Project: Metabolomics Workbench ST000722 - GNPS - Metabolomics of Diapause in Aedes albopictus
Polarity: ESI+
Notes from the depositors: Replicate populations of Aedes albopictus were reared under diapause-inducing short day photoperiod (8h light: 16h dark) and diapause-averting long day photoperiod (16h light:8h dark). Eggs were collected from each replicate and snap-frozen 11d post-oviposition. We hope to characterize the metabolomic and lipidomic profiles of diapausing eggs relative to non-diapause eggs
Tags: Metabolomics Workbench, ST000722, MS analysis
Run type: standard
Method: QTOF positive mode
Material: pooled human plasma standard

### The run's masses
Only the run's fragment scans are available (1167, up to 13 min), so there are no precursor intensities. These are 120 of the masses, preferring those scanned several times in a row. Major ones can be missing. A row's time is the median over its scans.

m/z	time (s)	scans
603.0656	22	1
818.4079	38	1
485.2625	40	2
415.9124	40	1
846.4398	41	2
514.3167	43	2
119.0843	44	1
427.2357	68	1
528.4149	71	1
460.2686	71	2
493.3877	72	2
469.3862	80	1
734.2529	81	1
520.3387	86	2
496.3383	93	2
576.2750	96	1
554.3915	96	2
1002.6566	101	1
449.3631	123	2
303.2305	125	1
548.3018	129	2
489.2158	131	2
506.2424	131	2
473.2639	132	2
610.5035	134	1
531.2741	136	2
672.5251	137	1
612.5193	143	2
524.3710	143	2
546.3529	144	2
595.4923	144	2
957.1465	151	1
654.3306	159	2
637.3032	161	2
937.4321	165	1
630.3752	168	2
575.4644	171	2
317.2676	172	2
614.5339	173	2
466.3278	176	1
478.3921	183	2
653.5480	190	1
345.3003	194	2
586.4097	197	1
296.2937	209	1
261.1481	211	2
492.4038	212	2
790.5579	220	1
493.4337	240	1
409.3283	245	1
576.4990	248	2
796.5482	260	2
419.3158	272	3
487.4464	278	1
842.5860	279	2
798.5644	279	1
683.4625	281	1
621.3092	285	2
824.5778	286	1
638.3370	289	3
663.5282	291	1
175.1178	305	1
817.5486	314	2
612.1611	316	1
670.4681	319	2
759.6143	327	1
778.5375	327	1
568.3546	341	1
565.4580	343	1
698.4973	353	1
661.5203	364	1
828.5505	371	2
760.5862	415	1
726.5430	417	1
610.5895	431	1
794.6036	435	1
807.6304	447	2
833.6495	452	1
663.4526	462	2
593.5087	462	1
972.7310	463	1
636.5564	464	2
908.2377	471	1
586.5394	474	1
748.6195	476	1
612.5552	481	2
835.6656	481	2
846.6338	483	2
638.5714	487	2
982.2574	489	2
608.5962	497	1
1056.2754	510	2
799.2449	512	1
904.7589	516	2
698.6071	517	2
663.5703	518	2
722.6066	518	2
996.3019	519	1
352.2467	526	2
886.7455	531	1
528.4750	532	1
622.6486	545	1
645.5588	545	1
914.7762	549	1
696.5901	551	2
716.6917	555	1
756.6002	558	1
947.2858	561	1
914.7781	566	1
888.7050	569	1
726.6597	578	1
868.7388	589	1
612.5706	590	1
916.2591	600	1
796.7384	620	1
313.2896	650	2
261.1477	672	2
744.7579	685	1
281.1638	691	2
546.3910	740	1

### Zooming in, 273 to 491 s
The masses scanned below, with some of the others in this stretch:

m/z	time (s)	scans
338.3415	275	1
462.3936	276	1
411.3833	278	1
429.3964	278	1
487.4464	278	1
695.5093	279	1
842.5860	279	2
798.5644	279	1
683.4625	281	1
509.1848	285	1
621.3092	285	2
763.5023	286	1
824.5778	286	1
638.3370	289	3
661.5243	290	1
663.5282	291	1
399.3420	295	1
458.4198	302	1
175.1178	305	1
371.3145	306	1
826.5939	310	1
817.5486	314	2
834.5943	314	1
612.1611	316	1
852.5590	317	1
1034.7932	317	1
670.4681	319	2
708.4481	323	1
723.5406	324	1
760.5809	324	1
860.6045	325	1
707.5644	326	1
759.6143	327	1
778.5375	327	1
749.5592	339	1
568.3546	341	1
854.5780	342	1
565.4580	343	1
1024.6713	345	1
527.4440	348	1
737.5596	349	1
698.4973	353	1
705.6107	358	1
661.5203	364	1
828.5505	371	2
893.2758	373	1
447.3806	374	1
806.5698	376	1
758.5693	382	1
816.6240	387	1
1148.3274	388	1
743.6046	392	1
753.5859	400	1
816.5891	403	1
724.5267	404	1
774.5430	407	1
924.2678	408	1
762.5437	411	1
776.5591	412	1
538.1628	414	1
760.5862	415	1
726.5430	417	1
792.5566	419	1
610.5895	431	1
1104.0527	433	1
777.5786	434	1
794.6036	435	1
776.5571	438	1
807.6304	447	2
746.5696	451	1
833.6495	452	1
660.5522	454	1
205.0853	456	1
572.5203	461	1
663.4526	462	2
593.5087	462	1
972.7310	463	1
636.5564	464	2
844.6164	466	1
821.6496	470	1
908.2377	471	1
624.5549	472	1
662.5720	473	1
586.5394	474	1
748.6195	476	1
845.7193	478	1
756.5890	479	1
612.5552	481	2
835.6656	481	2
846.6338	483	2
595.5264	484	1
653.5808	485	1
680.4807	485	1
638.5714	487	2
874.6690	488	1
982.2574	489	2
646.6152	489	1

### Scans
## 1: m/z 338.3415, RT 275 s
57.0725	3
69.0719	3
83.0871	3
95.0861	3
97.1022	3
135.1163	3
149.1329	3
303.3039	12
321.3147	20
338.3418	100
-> Composition C22H44NO+; not identified further. Likely class: Fatty Acyls.
Peaks: 95.0861: C7H11+; 135.1163: C10H15+; 149.1329: C11H17+; 303.3039: C22H39+ (loss of H2O + NH3); 321.3147: C22H41O+ (loss of NH3); 338.3418: C22H44NO+ precursor

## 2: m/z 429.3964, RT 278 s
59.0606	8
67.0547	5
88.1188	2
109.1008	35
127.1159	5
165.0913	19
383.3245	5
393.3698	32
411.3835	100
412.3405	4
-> C26H53O4+; most likely C26H52O4 as [M+H]+. No structure assigned. Likely class: Fatty Acyls.
Peaks: 67.0547: C5H7+; 109.1008: C8H13+; 393.3698: C26H49O2+ (loss of 2 H2O); 411.3835: C26H51O3+ (loss of H2O)

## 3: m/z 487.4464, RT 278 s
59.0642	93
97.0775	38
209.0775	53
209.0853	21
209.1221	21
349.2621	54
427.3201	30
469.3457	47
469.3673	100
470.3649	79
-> Not annotated.

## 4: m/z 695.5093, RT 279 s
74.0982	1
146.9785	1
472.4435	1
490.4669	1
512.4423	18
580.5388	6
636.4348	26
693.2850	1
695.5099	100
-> Lipid SM 32:2;O2 (C37H73N2O6P, [M+Na]+); chains and positions are not fixed.
Peaks: 636.4348: C34H64NNaO6P+ (loss of C3H9N); 695.5099: C37H73N2NaO6P+ precursor

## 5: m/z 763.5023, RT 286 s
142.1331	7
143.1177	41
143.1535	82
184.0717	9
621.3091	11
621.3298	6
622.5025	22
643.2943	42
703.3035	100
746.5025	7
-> Fragments with one fitting formula: 143.1535 C8H19N2+, 142.1331 C7H16N3+.

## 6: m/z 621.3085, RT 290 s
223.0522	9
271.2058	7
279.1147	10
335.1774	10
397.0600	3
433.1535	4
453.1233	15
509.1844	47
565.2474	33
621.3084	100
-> C33H51O7P2+; most likely C33H50O7P2 as [M+H]+. No structure assigned. Likely class: Benzene and substituted derivatives.
Peaks: 223.0522: C11H12O3P+; 271.2058: C19H27O+; 397.0600: C17H19O7P2+; 433.1535: C19H31O7P2+ (loss of C14H20); 453.1233: C21H27O7P2+ (loss of C12H24); 509.1844: C25H35O7P2+ (loss of C8H16); 565.2474: C29H43O7P2+ (loss of C4H8); 621.3084: C33H51O7P2+ precursor

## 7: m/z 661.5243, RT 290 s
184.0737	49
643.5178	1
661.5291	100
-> C36H74N2O6P+; most likely C36H73N2O6P as [M+H]+. No structure assigned. Likely class: Sphingolipids.
Peaks: 184.0737: C5H15NO4P+; 661.5291: C36H74N2O6P+ precursor

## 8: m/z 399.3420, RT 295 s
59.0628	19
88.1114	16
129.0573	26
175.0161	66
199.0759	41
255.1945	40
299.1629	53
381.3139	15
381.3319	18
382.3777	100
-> Losses from the precursor: H2O to 381.3319. Fragments with one fitting formula: 88.1114 C5H14N+.

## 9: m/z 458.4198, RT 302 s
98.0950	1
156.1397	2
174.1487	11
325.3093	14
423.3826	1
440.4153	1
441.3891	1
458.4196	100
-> C27H56NO4+; most likely C27H55NO4 as [M+H]+. No structure assigned. Likely class: Fatty Acyls.
Peaks: 174.1487: C9H20NO2+; 325.3093: C21H41O2+ (loss of C6H15NO2); 423.3826: C27H51O3+ (loss of H2O + NH3); 458.4196: C27H56NO4+ precursor
Structure candidates for C27H55NO4 [M+H]+, most likely first: CCCCCCCCCCCCCCCCCC(=O)OC(C)CN(CC(C)O)CC(C)O (in silico), p=0.10; other, p=0.90

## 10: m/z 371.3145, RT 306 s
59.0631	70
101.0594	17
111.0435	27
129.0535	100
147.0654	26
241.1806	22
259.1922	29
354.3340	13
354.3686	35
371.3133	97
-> C22H43O4+; most likely C22H42O4 as [M+H]+. No structure assigned. Likely class: Fatty Acyls.
Peaks: 101.0594: C5H9O2+; 111.0435: C6H7O2+; 129.0535: C6H9O3+; 147.0654: C6H11O4+; 241.1806: C14H25O3+ (loss of C8H18O); 371.3133: C22H43O4+ precursor

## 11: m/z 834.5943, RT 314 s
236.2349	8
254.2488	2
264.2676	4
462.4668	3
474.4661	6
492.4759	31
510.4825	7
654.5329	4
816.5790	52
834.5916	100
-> Composition C44H84NO13+; not identified further. Likely class: Sphingolipids.
Peaks: 254.2488: C16H32NO+; 264.2676: C18H34N+; 462.4668: C31H60NO+; 474.4661: C32H60NO+; 492.4759: C32H62NO2+; 654.5329: C38H72NO7+ (loss of C6H12O6); 816.5790: C44H82NO12+ (loss of H2O); 834.5916: C44H84NO13+ precursor

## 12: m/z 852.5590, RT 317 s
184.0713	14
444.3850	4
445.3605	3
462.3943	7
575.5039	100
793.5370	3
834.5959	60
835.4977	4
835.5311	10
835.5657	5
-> PI 34:2, C43H79O13P, [M+NH4]+; phosphatidylinositol by its class-specific fragments.
Peaks: 444.3850: C29H50NO2+; 462.3943: C29H52NO3+; 575.5039: C37H67O4+; 835.5311: C43H80O13P+ (loss of NH3)

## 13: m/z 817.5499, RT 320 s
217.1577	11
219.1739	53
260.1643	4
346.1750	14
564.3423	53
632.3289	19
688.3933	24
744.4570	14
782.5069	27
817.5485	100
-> C48H73N4O7+; most likely C48H69N3O7 as [M+NH4]+. No structure assigned. Likely class: Benzene and substituted derivatives.
Peaks: 217.1577: C15H21O+; 219.1739: C15H23O+; 260.1643: C16H22NO2+; 346.1750: C18H24N3O4+; 564.3423: C33H46N3O5+; 632.3289: C36H46N3O7+ (loss of C12H27N); 688.3933: C40H54N3O7+ (loss of C8H19N); 744.4570: C44H62N3O7+ (loss of C4H11N); 782.5069: C48H68N3O6+ (loss of H2O + NH3); 817.5485: C48H73N4O7+ precursor
Structure candidates for C48H69N3O7 [M+NH4]+, most likely first: CC(C)(C)c1cc(Cn2c(=O)n(Cc3cc(C(C)(C)C)c(O)c(C(C)(C)C)c3)c(=O)n(C(O)c3cc(C(C)(C)C)c(O)c(C(C)(C)C)c3)c2=O)cc(C(C)(C)C)c1O (in silico), p=0.12; CC(C)(C)c1cc(Cn2c(=O)n(Cc3cc(C(C)(C)C)c(O)c(C(C)(C)C)c3)c(=O)n(Cc3cc(C(C)(C)C)c(O)c(C(C)(C)CO)c3)c2=O)cc(C(C)(C)C)c1O (in silico), p=0.04; other, p=0.84

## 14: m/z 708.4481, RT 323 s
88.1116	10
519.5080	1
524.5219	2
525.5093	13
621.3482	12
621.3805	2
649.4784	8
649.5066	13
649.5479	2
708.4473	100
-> Best ion formula, uncertain: C40H63NNaO8+. This ion alone may not settle the call.

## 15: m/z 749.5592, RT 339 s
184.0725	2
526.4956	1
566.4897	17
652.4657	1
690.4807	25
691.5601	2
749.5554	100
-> C41H79N2NaO6P+; most likely C41H79N2O6P as [M+Na]+. No structure assigned. Likely class: Sphingolipids.
Peaks: 690.4807: C38H70NNaO6P+ (loss of C3H9N); 749.5554: C41H79N2NaO6P+ precursor

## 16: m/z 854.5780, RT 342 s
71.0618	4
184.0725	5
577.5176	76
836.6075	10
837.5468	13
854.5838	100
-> phosphatidylinositol; PI 34:1; C43H81O13P; [M+NH4]+. Sum composition; the individual chains are not resolved.
Peaks: 577.5176: C37H69O4+; 837.5468: C43H82O13P+ (loss of NH3); 854.5838: C43H85NO13P+ precursor

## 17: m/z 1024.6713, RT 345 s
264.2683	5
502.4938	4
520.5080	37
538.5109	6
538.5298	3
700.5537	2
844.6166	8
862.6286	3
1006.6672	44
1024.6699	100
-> C52H98NO18+; most likely C52H97NO18 as [M+H]+. No structure assigned. Likely class: Sphingolipids.
Peaks: 264.2683: C18H34N+; 844.6166: C46H86NO12+ (loss of C6H12O6); 862.6286: C46H88NO13+ (loss of C6H10O5); 1006.6672: C52H96NO17+ (loss of H2O); 1024.6699: C52H98NO18+ precursor
Structure candidates for C52H97NO18 [M+H]+, most likely first: CCCCCCCCCCCCCC=CC(O)C(COC1OC(CO)C(OC2OC(CO)C(OC3OC(CO)C(O)C(O)C3O)C(O)C2O)C(O)C1O)NC(=O)CCCCCCCCCCCCCCC, p=0.27; iGb3Cer d18:1/16:0, CCCCCCCCCCCCCC=CC(O)C(COC1OC(CO)C(OC2OC(CO)C(O)C(OC3OC(CO)C(O)C(O)C3O)C2O)C(O)C1O)NC(=O)CCCCCCCCCCCCCCC, p=0.07; CCCCCCCCCCCCCC=CC(O)C(COC1OC(COC2OC(COC3OC(CO)C(O)C(O)C3O)C(O)C(O)C2O)C(O)C(O)C1O)NC(=O)CCCCCCCCCCCCCCC, p=0.04; other, p=0.62

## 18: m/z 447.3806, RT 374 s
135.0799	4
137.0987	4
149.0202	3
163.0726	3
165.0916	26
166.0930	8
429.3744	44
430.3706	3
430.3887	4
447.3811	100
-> Candidate ion formulas, none certain: C29H51O3+ 0.36.

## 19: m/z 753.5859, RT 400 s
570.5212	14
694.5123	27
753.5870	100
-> Likely the lipid SM 36:1;O2 (C41H83N2O6P, [M+Na]+).
Peaks: 694.5123: C38H74NNaO6P+ (loss of C3H9N); 753.5870: C41H83N2NaO6P+ precursor

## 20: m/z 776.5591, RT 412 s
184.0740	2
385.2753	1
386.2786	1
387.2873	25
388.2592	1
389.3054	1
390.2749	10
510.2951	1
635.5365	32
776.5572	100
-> Composition C45H79NO7P+; not identified further. Likely class: Glycerophospholipids.
Peaks: 184.0740: C5H15NO4P+; 387.2873: C25H39O3+; 390.2749: C20H41NO4P+; 776.5572: C45H79NO7P+ precursor

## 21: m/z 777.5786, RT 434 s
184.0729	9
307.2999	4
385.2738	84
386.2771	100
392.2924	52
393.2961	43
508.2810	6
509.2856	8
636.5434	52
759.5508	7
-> Best ion formula, uncertain: C46H82O7P+. This ion alone may not settle the call.
Peaks: 385.2738: C25H37O3+; 392.2924: C24H40O4+•

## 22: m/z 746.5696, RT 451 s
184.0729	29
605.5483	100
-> Composition C41H81NO8P+; not identified further. Likely class: Glycerophospholipids.
Peaks: 184.0729: C5H15NO4P+; 605.5483: C39H73O4+ (loss of C2H8NO4P)

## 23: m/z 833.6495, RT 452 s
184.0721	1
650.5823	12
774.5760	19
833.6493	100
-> Lipid SM 42:3;O2 (C47H91N2O6P, [M+Na]+); chains and positions are not fixed.
Peaks: 774.5760: C44H82NNaO6P+ (loss of C3H9N); 833.6493: C47H91N2NaO6P+ precursor

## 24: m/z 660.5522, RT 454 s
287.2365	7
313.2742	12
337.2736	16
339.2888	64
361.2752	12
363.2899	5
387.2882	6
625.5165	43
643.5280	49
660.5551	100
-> [M+NH4]+ of DG 38:5, C41H70O5 (rule-based lipid annotation).
Peaks: 287.2365: C20H31O+; 313.2742: C19H37O3+; 337.2736: C21H37O3+; 339.2888: C21H39O3+; 361.2752: C23H37O3+; 363.2899: C23H39O3+; 387.2882: C25H39O3+; 625.5165: C41H69O4+ (loss of H2O + NH3); 643.5280: C41H71O5+ (loss of NH3); 660.5551: C41H74NO5+ precursor

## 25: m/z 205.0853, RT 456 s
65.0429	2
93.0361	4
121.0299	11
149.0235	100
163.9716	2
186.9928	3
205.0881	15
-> [M+H-H2O]+ of C12H14O4; probably Monobutyl phthalate, CCCCOC(=O)c1ccccc1C(=O)O or a near isomer. Likely class: Benzene and substituted derivatives.
Peaks: 149.0235: C8H5O3+ (loss of C4H8); 205.0881: C12H13O3+ precursor
Structure candidates for C12H14O4 [M+H-H2O]+, most likely first: Monobutyl phthalate, CCCCOC(=O)c1ccccc1C(=O)O, p=0.39; other, p=0.61

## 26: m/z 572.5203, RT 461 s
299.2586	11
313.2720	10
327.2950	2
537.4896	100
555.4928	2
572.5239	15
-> Best ion formula, uncertain: C34H70NO5+.
Peaks: 299.2586: C18H35O3+; 313.2720: C19H37O3+; 537.4896: C34H65O4+ (loss of H2O + NH3); 572.5239: C34H70NO5+ precursor

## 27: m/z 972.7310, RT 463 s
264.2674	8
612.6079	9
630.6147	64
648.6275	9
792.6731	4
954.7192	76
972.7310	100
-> Tentatively the lipid Hex2Cer 42:2;O2 (C54H101NO13, [M+H]+).
Peaks: 264.2674: C18H34N+; 612.6079: C42H78NO+; 630.6147: C42H80NO2+; 648.6275: C42H82NO3+; 792.6731: C48H90NO7+ (loss of C6H12O6); 954.7192: C54H100NO12+ (loss of H2O); 972.7310: C54H102NO13+ precursor

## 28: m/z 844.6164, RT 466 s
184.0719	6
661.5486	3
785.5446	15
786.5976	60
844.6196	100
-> Best ion formula, uncertain: C48H88NNaO7P+.

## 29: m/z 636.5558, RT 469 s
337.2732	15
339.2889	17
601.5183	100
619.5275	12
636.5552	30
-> C39H74NO5+; most likely C39H70O5 as [M+NH4]+. No structure assigned. Likely class: Glycerolipids.
Peaks: 337.2732: C21H37O3+; 339.2889: C21H39O3+; 601.5183: C39H69O4+ (loss of H2O + NH3); 619.5275: C39H71O5+ (loss of NH3); 636.5552: C39H74NO5+ precursor

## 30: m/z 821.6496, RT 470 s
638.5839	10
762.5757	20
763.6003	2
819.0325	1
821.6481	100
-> C46H91N2NaO6P+; most likely C46H91N2O6P as [M+Na]+. No structure assigned. Likely class: Sphingolipids.
Peaks: 762.5757: C43H82NNaO6P+ (loss of C3H9N); 763.6003: C44H85NaO6P+ (loss of C2H6N2); 821.6481: C46H91N2NaO6P+ precursor

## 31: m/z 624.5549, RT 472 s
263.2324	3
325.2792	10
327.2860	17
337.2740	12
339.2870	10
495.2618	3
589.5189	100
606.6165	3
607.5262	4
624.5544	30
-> Best ion formula, uncertain: C38H74NO5+.
Peaks: 337.2740: C21H37O3+; 339.2870: C21H39O3+; 589.5189: C38H69O4+ (loss of H2O + NH3); 624.5544: C38H74NO5+ precursor

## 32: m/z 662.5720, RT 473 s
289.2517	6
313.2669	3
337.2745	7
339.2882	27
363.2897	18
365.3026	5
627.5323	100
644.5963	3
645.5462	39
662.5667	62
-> The fragments point to diacylglycerol: DG 18:1_20:3, C41H72O5, [M+NH4]+.
Peaks: 289.2517: C20H33O+; 337.2745: C21H37O3+; 339.2882: C21H39O3+; 363.2897: C23H39O3+; 365.3026: C23H41O3+; 627.5323: C41H71O4+ (loss of H2O + NH3); 645.5462: C41H73O5+ (loss of NH3); 662.5667: C41H76NO5+ precursor

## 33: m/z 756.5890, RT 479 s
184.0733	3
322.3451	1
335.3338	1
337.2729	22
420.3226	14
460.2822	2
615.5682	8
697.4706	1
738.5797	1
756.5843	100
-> Composition C43H83NO7P+; not identified further. Likely class: Glycerophospholipids.
Peaks: 184.0733: C5H15NO4P+; 322.3451: C22H44N+; 337.2729: C21H37O3+; 420.3226: C22H47NO4P+; 460.2822: C23H43NO6P+; 615.5682: C41H75O3+ (loss of C2H8NO4P); 756.5843: C43H83NO7P+ precursor

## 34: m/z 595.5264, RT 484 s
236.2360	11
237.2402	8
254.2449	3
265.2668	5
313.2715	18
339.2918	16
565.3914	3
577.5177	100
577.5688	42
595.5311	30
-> C37H71O5+; most likely C37H70O5 as [M+H]+. No structure assigned. Likely class: Glycerolipids.
Peaks: 313.2715: C19H37O3+; 577.5177: C37H69O4+ (loss of H2O); 595.5311: C37H71O5+ precursor

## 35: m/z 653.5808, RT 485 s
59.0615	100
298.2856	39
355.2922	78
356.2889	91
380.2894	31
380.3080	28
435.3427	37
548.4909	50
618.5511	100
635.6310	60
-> Composition C39H77N2O5+; not identified further. This ion alone may not settle the call.

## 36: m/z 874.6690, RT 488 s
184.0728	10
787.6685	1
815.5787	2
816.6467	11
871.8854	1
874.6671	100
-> [M+H]+ of PC O-44:7, C52H92NO7P (rule-based lipid annotation).
Peaks: 184.0728: C5H15NO4P+; 787.6685: C50H92O4P+ (loss of C2HNO3); 874.6671: C52H93NO7P+ precursor

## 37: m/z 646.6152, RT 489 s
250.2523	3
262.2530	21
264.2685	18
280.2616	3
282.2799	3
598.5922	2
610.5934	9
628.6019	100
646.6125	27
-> C42H80NO3+; most likely C42H79NO3 as [M+H]+. No structure assigned. Likely class: Sphingolipids.
Peaks: 262.2530: C18H32N+; 264.2685: C18H34N+; 610.5934: C42H76NO+ (loss of 2 H2O); 628.6019: C42H78NO2+ (loss of H2O); 646.6125: C42H80NO3+ precursor

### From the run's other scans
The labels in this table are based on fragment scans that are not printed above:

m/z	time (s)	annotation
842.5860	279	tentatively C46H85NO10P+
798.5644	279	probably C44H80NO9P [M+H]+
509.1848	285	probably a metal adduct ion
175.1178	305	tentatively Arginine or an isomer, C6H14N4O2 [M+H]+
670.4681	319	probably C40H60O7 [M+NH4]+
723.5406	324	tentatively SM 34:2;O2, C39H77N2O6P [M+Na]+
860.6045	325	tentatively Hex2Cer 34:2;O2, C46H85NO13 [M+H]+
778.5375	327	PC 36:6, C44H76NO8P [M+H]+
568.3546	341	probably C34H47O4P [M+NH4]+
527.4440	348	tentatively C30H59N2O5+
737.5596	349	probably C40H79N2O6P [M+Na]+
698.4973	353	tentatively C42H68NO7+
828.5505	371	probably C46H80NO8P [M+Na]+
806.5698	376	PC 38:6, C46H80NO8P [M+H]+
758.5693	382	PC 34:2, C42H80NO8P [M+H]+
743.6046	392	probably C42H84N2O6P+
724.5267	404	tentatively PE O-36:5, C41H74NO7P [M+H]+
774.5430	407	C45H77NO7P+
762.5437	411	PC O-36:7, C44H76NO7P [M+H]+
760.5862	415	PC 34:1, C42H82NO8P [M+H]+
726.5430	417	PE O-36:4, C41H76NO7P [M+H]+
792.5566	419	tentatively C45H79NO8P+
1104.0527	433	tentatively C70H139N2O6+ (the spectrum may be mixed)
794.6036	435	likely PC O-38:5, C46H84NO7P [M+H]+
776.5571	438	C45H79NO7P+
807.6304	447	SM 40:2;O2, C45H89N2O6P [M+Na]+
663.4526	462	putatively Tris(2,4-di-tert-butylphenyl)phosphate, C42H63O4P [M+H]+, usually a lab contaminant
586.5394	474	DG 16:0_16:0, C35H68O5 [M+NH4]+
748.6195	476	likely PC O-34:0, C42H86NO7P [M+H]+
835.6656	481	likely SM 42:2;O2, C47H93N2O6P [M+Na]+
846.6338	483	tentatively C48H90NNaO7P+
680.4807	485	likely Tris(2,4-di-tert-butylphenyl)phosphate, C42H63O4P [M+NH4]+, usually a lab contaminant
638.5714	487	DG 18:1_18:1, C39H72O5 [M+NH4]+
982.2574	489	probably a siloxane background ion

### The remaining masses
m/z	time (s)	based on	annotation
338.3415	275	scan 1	C22H44NO+
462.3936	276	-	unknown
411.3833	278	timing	probably [M+H-H2O]+ of the molecule that gives 429.3964 (C26H52O4)
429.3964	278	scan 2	probably C26H52O4 [M+H]+
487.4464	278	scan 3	unknown
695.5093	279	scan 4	SM 32:2;O2, C37H73N2O6P [M+Na]+
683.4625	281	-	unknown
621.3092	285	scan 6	probably C33H50O7P2 [M+H]+
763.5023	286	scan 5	unknown
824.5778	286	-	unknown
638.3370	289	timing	probably [M+NH4]+ of the molecule that gives 621.3092 (C33H50O7P2)
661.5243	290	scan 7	probably C36H73N2O6P [M+H]+
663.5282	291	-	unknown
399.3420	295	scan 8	unknown
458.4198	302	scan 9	probably C27H55NO4 [M+H]+
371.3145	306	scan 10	probably C22H42O4 [M+H]+
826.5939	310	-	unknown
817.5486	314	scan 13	probably C48H69N3O7 [M+NH4]+
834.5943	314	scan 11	C44H84NO13+
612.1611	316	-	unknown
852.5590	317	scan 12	PI 34:2, C43H79O13P [M+NH4]+
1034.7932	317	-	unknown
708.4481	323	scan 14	tentatively C40H63NNaO8+
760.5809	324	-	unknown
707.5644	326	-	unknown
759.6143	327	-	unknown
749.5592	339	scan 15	probably C41H79N2O6P [M+Na]+
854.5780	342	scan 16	PI 34:1, C43H81O13P [M+NH4]+
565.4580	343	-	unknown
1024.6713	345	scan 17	probably C52H97NO18 [M+H]+
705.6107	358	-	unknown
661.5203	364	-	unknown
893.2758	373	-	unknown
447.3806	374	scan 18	unknown
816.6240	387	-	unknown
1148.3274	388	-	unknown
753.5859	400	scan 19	likely SM 36:1;O2, C41H83N2O6P [M+Na]+
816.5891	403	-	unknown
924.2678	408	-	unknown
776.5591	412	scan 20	C45H79NO7P+
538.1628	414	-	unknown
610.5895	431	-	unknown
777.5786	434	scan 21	tentatively C46H82O7P+
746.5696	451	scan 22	C41H81NO8P+
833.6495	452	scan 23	SM 42:3;O2, C47H91N2O6P [M+Na]+
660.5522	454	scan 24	DG 38:5, C41H70O5 [M+NH4]+
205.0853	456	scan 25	likely Monobutyl phthalate or an isomer, C12H14O4 [M+H-H2O]+, usually a lab contaminant
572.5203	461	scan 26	tentatively C34H70NO5+
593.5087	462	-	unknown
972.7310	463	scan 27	tentatively Hex2Cer 42:2;O2, C54H101NO13 [M+H]+
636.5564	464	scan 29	probably C39H70O5 [M+NH4]+
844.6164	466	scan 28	tentatively C48H88NNaO7P+
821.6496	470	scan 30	probably C46H91N2O6P [M+Na]+
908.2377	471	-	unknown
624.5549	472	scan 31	tentatively C38H74NO5+
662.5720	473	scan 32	DG 18:1_20:3, C41H72O5 [M+NH4]+
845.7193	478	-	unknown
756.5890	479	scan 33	C43H83NO7P+
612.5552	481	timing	probably [M+NH4]+ of the molecule that gives 595.5264 (C37H70O5)
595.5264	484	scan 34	probably C37H70O5 [M+H]+
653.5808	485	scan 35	probably C39H77N2O5+
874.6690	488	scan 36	PC O-44:7, C52H92NO7P [M+H]+
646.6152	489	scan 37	probably C42H79NO3 [M+H]+

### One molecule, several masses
- At 278 s, 2 masses probably come from one molecule, C26H52O4: 429.3964 [M+H]+ and 411.3833 [M+H-H2O]+.
- At 285 s, 2 masses probably come from one molecule, C33H50O7P2: 621.3092 [M+H]+ and 638.3370 [M+NH4]+.
- At 484 s, 2 masses probably come from one molecule, C37H70O5: 595.5264 [M+H]+ and 612.5552 [M+NH4]+.